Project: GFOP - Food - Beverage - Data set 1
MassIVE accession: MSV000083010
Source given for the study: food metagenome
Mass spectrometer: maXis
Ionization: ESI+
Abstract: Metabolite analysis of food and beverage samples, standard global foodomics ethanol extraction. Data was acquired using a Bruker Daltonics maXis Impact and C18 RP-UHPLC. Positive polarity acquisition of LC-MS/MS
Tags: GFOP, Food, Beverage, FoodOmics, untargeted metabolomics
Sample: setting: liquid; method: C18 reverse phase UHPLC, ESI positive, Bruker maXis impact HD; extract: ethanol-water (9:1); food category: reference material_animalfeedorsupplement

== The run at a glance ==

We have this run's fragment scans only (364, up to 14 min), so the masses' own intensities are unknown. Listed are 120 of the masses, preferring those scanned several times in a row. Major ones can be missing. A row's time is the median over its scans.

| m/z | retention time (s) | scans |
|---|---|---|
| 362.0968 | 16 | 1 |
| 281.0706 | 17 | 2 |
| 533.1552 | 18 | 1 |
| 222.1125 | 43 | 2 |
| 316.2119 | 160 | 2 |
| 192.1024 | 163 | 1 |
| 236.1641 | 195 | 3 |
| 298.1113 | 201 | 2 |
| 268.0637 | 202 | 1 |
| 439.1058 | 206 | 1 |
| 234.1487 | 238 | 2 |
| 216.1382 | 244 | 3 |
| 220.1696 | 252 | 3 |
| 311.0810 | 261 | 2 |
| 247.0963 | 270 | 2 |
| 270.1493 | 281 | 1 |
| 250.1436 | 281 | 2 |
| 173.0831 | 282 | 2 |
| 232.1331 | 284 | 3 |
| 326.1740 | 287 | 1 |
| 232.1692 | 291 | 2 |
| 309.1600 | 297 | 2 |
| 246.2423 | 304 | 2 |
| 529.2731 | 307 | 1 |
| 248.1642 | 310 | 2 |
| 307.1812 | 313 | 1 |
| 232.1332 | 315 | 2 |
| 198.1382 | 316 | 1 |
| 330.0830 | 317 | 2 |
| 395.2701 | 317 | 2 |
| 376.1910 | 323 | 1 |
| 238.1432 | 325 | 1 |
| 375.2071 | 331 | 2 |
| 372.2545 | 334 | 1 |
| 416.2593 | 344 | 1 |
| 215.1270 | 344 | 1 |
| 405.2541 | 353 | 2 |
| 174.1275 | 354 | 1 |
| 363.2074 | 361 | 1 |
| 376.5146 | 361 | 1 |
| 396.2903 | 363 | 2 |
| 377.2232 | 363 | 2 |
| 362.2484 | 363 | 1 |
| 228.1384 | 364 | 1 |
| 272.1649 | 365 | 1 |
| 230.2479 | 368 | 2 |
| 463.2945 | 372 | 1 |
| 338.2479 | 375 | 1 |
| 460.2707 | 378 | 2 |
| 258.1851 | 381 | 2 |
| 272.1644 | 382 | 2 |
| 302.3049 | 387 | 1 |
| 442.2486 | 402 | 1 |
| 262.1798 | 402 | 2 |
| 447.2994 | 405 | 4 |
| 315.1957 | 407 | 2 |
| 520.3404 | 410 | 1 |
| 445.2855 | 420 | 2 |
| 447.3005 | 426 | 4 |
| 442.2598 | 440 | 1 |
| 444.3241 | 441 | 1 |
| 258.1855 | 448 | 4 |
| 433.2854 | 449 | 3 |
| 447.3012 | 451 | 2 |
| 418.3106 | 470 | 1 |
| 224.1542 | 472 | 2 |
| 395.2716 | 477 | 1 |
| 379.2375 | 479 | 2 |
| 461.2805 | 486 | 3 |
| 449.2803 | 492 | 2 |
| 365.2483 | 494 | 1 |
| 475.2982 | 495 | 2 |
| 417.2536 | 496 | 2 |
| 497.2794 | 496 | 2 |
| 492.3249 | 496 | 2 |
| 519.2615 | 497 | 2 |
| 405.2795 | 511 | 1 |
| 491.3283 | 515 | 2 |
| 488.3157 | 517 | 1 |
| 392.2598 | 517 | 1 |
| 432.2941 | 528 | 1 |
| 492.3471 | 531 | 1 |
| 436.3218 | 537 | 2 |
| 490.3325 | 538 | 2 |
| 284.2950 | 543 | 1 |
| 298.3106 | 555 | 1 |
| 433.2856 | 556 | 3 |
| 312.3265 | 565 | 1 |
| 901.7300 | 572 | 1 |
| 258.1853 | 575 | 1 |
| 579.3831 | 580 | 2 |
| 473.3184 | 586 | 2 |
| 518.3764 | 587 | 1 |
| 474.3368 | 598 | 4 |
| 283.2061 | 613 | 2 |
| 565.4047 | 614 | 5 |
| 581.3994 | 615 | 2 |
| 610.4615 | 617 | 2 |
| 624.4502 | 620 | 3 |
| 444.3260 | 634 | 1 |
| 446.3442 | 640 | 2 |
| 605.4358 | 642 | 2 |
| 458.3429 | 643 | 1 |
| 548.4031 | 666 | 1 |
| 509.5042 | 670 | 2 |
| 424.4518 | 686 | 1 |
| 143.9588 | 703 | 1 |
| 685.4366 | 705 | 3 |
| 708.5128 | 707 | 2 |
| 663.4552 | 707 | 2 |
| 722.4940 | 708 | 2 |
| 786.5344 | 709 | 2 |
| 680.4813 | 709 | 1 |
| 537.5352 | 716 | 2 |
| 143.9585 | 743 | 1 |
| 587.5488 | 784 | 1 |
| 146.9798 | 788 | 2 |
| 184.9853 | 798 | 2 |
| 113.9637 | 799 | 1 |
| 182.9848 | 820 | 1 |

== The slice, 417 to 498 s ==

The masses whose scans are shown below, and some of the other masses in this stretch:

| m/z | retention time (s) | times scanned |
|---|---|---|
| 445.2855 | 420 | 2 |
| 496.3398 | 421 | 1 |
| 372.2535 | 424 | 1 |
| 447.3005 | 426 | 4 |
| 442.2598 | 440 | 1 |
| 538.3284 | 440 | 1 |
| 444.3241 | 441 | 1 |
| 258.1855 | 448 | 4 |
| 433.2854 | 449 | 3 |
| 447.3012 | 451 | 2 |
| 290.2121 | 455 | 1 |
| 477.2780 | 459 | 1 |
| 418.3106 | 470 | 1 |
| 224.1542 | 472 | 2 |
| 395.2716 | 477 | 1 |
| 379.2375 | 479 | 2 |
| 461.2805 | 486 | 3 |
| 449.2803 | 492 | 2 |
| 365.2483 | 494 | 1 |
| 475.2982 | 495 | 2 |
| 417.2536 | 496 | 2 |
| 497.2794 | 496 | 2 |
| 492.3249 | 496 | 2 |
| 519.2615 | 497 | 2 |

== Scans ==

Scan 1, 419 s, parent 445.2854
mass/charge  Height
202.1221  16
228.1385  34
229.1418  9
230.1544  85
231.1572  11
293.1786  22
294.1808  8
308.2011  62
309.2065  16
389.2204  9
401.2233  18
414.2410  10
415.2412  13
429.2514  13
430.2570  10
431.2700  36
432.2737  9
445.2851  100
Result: Mass differences fit CH5N to 414.2410, C4H8 to 389.2204. Candidate ion formulas, none certain: C29H37N2O2+ 0.55. If right, neutral C29H36N2O2, [M+H]+. Under C29H37N2O2+: fragment formulas: 431.2700 C28H35N2O2+, 429.2514 C28H33N2O2+, 414.2410 C28H32NO2+, 401.2233 C26H29N2O2+, 389.2204 C25H29N2O2+, 308.2011 C21H26NO+, 230.1544 C15H20NO+, 228.1385 C15H18NO+, 202.1221 C13H16NO+. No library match.

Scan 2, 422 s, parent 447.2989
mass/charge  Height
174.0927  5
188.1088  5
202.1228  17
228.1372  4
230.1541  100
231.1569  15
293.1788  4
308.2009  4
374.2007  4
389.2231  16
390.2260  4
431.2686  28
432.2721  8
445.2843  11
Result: Likely formula C29H38N2O2 ([M+H]+, ion C29H39N2O2+). Confidence 0.81.
Peak assignments:
202.1228 C13H16NO+
228.1372 C15H18NO+
230.1541 C15H20NO+
389.2231 C25H29N2O2+ (loss of C4H10)
431.2686 C28H35N2O2+ (loss of CH4)

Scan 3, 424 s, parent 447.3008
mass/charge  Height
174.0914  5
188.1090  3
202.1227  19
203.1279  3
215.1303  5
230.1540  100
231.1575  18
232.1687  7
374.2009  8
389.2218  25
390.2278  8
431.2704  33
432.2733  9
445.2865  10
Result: Likely formula C29H38N2O2 ([M+H]+, ion C29H39N2O2+). Confidence 0.80.
Peak assignments:
174.0914 C11H12NO+
202.1227 C13H16NO+
230.1540 C15H20NO+
232.1687 C15H22NO+
389.2218 C25H29N2O2+ (loss of C4H10)
431.2704 C28H35N2O2+ (loss of CH4)

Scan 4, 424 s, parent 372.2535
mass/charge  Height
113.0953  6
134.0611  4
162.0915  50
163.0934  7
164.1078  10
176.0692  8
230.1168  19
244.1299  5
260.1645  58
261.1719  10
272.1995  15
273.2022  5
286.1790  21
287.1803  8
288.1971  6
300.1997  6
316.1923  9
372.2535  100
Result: Likely formula C23H33NO3 ([M+H]+, ion C23H34NO3+). Confidence 0.87.
Peak assignments:
113.0953 C7H13O+
162.0915 C10H12NO+
230.1168 C14H16NO2+
260.1645 C16H22NO2+
261.1719 C16H23NO2+•
272.1995 C18H26NO+
286.1790 C18H24NO2+ (loss of C5H10O)
288.1971 C18H26NO2+ (loss of C5H8O)
372.2535 C23H34NO3+ precursor

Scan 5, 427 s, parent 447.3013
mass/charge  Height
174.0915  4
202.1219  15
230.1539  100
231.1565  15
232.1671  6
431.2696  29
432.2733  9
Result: Likely formula C29H38N2O2 ([M+H]+, ion C29H39N2O2+). Confidence 0.76.
Peak assignments:
202.1219 C13H16NO+
230.1539 C15H20NO+
431.2696 C28H35N2O2+ (loss of CH4)

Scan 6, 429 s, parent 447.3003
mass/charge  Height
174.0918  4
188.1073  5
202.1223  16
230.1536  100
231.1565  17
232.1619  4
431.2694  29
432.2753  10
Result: Likely formula C29H38N2O2 ([M+H]+, ion C29H39N2O2+). Confidence 0.76.
Peak assignments:
174.0918 C11H12NO+
188.1073 C12H14NO+
202.1223 C13H16NO+
230.1536 C15H20NO+
431.2694 C28H35N2O2+ (loss of CH4)

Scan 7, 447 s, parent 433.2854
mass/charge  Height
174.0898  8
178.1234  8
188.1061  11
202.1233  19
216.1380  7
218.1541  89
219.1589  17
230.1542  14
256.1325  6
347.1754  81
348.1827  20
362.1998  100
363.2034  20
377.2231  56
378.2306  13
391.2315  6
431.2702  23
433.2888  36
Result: Ion formula probably C28H37N2O2+. Confidence 0.70.
Peak assignments:
178.1234 C11H16NO+
188.1061 C12H14NO+
202.1233 C13H16NO+
216.1380 C14H18NO+
218.1541 C14H20NO+
230.1542 C15H20NO+
256.1325 C16H18NO2+
347.1754 C22H23N2O2+ (loss of C6H14)
348.1827 C22H24N2O2+•
362.1998 C23H26N2O2+•
377.2231 C24H29N2O2+ (loss of C4H8)
378.2306 C24H30N2O2+•
433.2888 C28H37N2O2+ precursor

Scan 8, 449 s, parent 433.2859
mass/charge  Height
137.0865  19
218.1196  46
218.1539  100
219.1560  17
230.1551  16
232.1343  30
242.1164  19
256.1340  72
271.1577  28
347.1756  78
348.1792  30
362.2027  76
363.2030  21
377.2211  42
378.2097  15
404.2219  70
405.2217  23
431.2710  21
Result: Mass differences fit C4H8 to 377.2211. No confident formula. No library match.

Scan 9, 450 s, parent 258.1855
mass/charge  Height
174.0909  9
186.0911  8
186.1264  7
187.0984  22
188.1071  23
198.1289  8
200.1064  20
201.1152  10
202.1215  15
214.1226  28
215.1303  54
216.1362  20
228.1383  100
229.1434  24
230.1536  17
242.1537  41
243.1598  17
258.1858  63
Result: The ion is C17H24NO+. Confidence 0.99.
Peak assignments:
174.0909 C11H12NO+ (loss of C6H12)
186.0911 C12H12NO+ (loss of C5H12)
186.1264 C13H16N+ (loss of C4H8O)
187.0984 C12H13NO+•
188.1071 C12H14NO+ (loss of C5H10)
200.1064 C13H14NO+ (loss of C4H10)
202.1215 C13H16NO+ (loss of C4H8)
214.1226 C14H16NO+ (loss of C3H8)
215.1303 C14H17NO+•
228.1383 C15H18NO+ (loss of C2H6)
230.1536 C15H20NO+ (loss of C2H4)
242.1537 C16H20NO+ (loss of CH4)
258.1858 C17H24NO+ precursor

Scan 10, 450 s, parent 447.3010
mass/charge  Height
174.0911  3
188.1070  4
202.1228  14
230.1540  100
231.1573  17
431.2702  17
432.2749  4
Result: Likely formula C29H38N2O2 ([M+H]+, ion C29H39N2O2+). Confidence 0.76.
Peak assignments:
202.1228 C13H16NO+
230.1540 C15H20NO+
431.2702 C28H35N2O2+ (loss of CH4)

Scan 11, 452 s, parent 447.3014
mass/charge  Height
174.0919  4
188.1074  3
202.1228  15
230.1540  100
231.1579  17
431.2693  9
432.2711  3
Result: Likely formula C29H38N2O2 ([M+H]+, ion C29H39N2O2+). Confidence 0.76.
Peak assignments:
174.0919 C11H12NO+
202.1228 C13H16NO+
230.1540 C15H20NO+
431.2693 C28H35N2O2+ (loss of CH4)

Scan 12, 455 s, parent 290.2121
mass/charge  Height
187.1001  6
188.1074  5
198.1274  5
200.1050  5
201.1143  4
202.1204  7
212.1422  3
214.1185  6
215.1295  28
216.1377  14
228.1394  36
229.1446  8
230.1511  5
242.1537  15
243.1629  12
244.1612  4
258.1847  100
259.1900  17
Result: Likely formula C18H27NO2 ([M+H]+, ion C18H28NO2+). Confidence 0.95.
Peak assignments:
188.1074 C12H14NO+
215.1295 C14H17NO+•
216.1377 C14H18NO+ (loss of C4H10O)
242.1537 C16H20NO+
243.1629 C16H21NO+•
258.1847 C17H24NO+ (loss of CH4O)

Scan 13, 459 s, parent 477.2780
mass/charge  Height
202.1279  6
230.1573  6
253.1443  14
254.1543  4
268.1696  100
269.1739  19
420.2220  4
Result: Candidate ion formulas, none certain: C26H41N2O4S+ 0.30. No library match.

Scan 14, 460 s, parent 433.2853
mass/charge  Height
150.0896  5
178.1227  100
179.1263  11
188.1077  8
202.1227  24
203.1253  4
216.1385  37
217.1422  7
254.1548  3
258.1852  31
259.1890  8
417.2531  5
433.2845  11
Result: Ion formula probably C28H37N2O2+. Confidence 0.51.
Peak assignments:
178.1227 C11H16NO+
188.1077 C12H14NO+
202.1227 C13H16NO+
216.1385 C14H18NO+
258.1852 C17H24NO+
417.2531 C27H33N2O2+ (loss of CH4)
433.2845 C28H37N2O2+ precursor

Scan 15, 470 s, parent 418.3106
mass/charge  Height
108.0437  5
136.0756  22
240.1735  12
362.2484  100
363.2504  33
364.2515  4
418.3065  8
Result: Ion formula probably C29H40NO+. Confidence 0.71.
Peak assignments:
108.0437 C6H6NO+
136.0756 C8H10NO+
240.1735 C17H22N+
362.2484 C25H32NO+ (loss of C4H8)
418.3065 C29H40NO+ precursor

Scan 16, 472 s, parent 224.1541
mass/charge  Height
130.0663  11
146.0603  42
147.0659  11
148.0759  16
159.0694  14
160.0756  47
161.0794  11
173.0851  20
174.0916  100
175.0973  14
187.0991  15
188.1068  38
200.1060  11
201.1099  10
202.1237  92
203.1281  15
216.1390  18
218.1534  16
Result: No confident formula. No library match.

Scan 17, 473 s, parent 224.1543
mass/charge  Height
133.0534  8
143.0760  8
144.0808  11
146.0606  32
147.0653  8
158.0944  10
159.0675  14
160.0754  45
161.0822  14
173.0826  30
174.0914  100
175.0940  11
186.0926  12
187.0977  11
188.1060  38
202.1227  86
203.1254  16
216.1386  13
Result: No confident formula. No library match.

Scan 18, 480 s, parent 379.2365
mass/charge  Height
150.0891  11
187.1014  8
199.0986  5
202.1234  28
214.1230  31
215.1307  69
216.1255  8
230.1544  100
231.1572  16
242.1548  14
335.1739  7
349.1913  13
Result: Candidate ion formulas, none certain: C24H31N2O2+ 0.23. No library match.

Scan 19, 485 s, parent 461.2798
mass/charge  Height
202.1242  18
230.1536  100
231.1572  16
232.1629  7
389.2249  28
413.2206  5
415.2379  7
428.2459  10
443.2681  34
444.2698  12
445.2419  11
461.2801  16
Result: Likely formula C29H36N2O3 ([M+H]+, ion C29H37N2O3+). Confidence 0.80.
Peak assignments:
230.1536 C15H20NO+
413.2206 C27H29N2O2+
415.2379 C27H31N2O2+ (loss of C2H6O)
428.2459 C28H32N2O2+•
443.2681 C29H35N2O2+ (loss of H2O)
461.2801 C29H37N2O3+ precursor

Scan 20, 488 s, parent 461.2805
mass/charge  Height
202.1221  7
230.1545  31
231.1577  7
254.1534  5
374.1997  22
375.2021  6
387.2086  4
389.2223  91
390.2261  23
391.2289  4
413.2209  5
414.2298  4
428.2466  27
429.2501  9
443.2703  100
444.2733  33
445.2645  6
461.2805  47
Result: Likely formula C29H36N2O3 ([M+H]+, ion C29H37N2O3+). Confidence 0.82.
Peak assignments:
202.1221 C13H16NO+
230.1545 C15H20NO+
254.1534 C17H20NO+
374.1997 C24H26N2O2+•
389.2223 C25H29N2O2+ (loss of C4H8O)
413.2209 C27H29N2O2+
428.2466 C28H32N2O2+•
443.2703 C29H35N2O2+ (loss of H2O)
461.2805 C29H37N2O3+ precursor

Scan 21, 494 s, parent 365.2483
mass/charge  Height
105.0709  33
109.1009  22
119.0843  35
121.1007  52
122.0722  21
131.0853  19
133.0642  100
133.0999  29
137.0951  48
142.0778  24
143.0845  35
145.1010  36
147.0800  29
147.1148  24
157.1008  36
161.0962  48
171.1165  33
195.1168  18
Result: Likely formula C25H32O2 ([M+H]+, ion C25H33O2+). Confidence 0.95. Class: Prenol lipids.
Ranked candidates for C25H32O2 [M+H]+:
CC(C=O)=CC=CC=C(C)C=CC=C(C)C=CC1=C(C)C(=O)CCC1(C)C (in silico): 0.09
CC(C=CC1=C(O)CCCC1(C)C)=CC=CC(C)=Cc1ccc(O)c(C)c1: 0.04
other: 0.87
Peak assignments:
109.1009 C8H13+
121.1007 C9H13+
122.0722 C8H10O+•
131.0853 C10H11+
133.0642 C9H9O+
137.0951 C9H13O+
142.0778 C11H10+•
143.0845 C11H11+
145.1010 C11H13+
147.0800 C10H11O+
157.1008 C12H13+
161.0962 C11H13O+
171.1165 C13H15+
195.1168 C15H15+

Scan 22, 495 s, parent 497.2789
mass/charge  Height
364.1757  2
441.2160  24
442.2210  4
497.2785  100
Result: Ion formula probably C32H37N2O3+. A better scan would help confirm this. Confidence 0.84.
Peak assignments:
441.2160 C28H29N2O3+ (loss of C4H8)
497.2785 C32H37N2O3+ precursor

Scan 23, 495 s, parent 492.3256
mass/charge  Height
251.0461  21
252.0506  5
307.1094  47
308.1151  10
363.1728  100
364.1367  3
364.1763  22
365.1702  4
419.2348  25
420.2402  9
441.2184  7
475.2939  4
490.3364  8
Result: Tentatively bis(2,4-ditert-butylphenyl) hydrogen phosphate, CC(C)(C)c1ccc(OP(=O)(O)Oc2ccc(C(C)(C)C)cc2C(C)(C)C)c(C(C)(C)C)c1 (C28H43O4P, [M+NH4]+). Confidence 0.63. Class: Organic phosphoric acids and derivatives.
Ranked candidates for C28H43O4P [M+NH4]+:
bis(2,4-ditert-butylphenyl) hydrogen phosphate, CC(C)(C)c1ccc(OP(=O)(O)Oc2ccc(C(C)(C)C)cc2C(C)(C)C)c(C(C)(C)C)c1: 0.63
bis(2,6-ditert-butylphenyl) hydrogen phosphate, CC(C)(C)c1cccc(C(C)(C)C)c1OP(=O)(O)Oc1c(C(C)(C)C)cccc1C(C)(C)C: 0.04
bis(3,5-ditert-butylphenyl) hydrogen phosphate, CC(C)(C)c1cc(OP(=O)(O)Oc2cc(C(C)(C)C)cc(C(C)(C)C)c2)cc(C(C)(C)C)c1: 0.03
other: 0.30
Peak assignments:
251.0461 C12H12O4P+
307.1094 C16H20O4P+
363.1728 C20H28O4P+
419.2348 C24H36O4P+ (loss of C4H11N)

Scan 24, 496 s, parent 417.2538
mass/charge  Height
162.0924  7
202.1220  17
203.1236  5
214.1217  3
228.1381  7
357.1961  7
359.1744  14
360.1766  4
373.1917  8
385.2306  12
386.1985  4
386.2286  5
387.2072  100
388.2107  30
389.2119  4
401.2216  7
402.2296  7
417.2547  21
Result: Ion formula probably C27H33N2O2+. Confidence 0.76.
Peak assignments:
202.1220 C13H16NO+
228.1381 C15H18NO+
357.1961 C24H25N2O+ (loss of C3H8O)
359.1744 C23H23N2O2+ (loss of C4H10)
373.1917 C24H25N2O2+ (loss of C3H8)
387.2072 C25H27N2O2+ (loss of C2H6)
401.2216 C26H29N2O2+ (loss of CH4)
417.2547 C27H33N2O2+ precursor

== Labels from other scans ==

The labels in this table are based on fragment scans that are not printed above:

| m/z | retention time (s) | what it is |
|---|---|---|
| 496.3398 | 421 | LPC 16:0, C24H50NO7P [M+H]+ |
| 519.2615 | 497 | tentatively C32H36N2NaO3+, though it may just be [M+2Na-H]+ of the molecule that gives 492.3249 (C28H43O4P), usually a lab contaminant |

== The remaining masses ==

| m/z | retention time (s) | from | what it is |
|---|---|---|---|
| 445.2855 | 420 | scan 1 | no label |
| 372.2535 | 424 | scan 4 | probably C23H33NO3 [M+H]+ |
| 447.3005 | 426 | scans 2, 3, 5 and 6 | probably C29H38N2O2 [M+H]+ |
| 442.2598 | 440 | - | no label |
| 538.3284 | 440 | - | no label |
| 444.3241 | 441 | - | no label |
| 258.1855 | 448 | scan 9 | C17H24NO+ |
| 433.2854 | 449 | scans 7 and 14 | tentatively C28H37N2O2+ |
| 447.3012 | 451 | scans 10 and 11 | probably C29H38N2O2 [M+H]+ |
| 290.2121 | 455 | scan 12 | probably C18H27NO2 [M+H]+ |
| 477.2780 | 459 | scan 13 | no label |
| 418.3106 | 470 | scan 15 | tentatively C29H40NO+ |
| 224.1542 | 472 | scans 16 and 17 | no label |
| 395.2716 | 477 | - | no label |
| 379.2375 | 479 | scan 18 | no label |
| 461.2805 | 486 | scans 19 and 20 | probably C29H36N2O3 [M+H]+ |
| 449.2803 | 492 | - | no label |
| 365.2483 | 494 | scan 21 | probably C25H32O2 [M+H]+ |
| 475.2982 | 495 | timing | probably [M+H]+ of the molecule that gives 492.3249 (C28H43O4P), usually a lab contaminant |
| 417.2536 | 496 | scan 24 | tentatively C27H33N2O2+ |
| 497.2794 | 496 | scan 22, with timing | tentatively C32H37N2O3+, though it may just be [M+Na]+ of the molecule that gives 492.3249 (C28H43O4P), usually a lab contaminant |
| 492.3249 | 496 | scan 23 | tentatively bis(2,4-ditert-butylphenyl) hydrogen phosphate, C28H43O4P [M+NH4]+, usually a lab contaminant |

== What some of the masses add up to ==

- At 496 s, 2 masses probably come from one molecule, tentatively bis(2,4-ditert-butylphenyl) hydrogen phosphate (C28H43O4P), usually a lab contaminant: 492.3249 [M+NH4]+ and 475.2982 [M+H]+.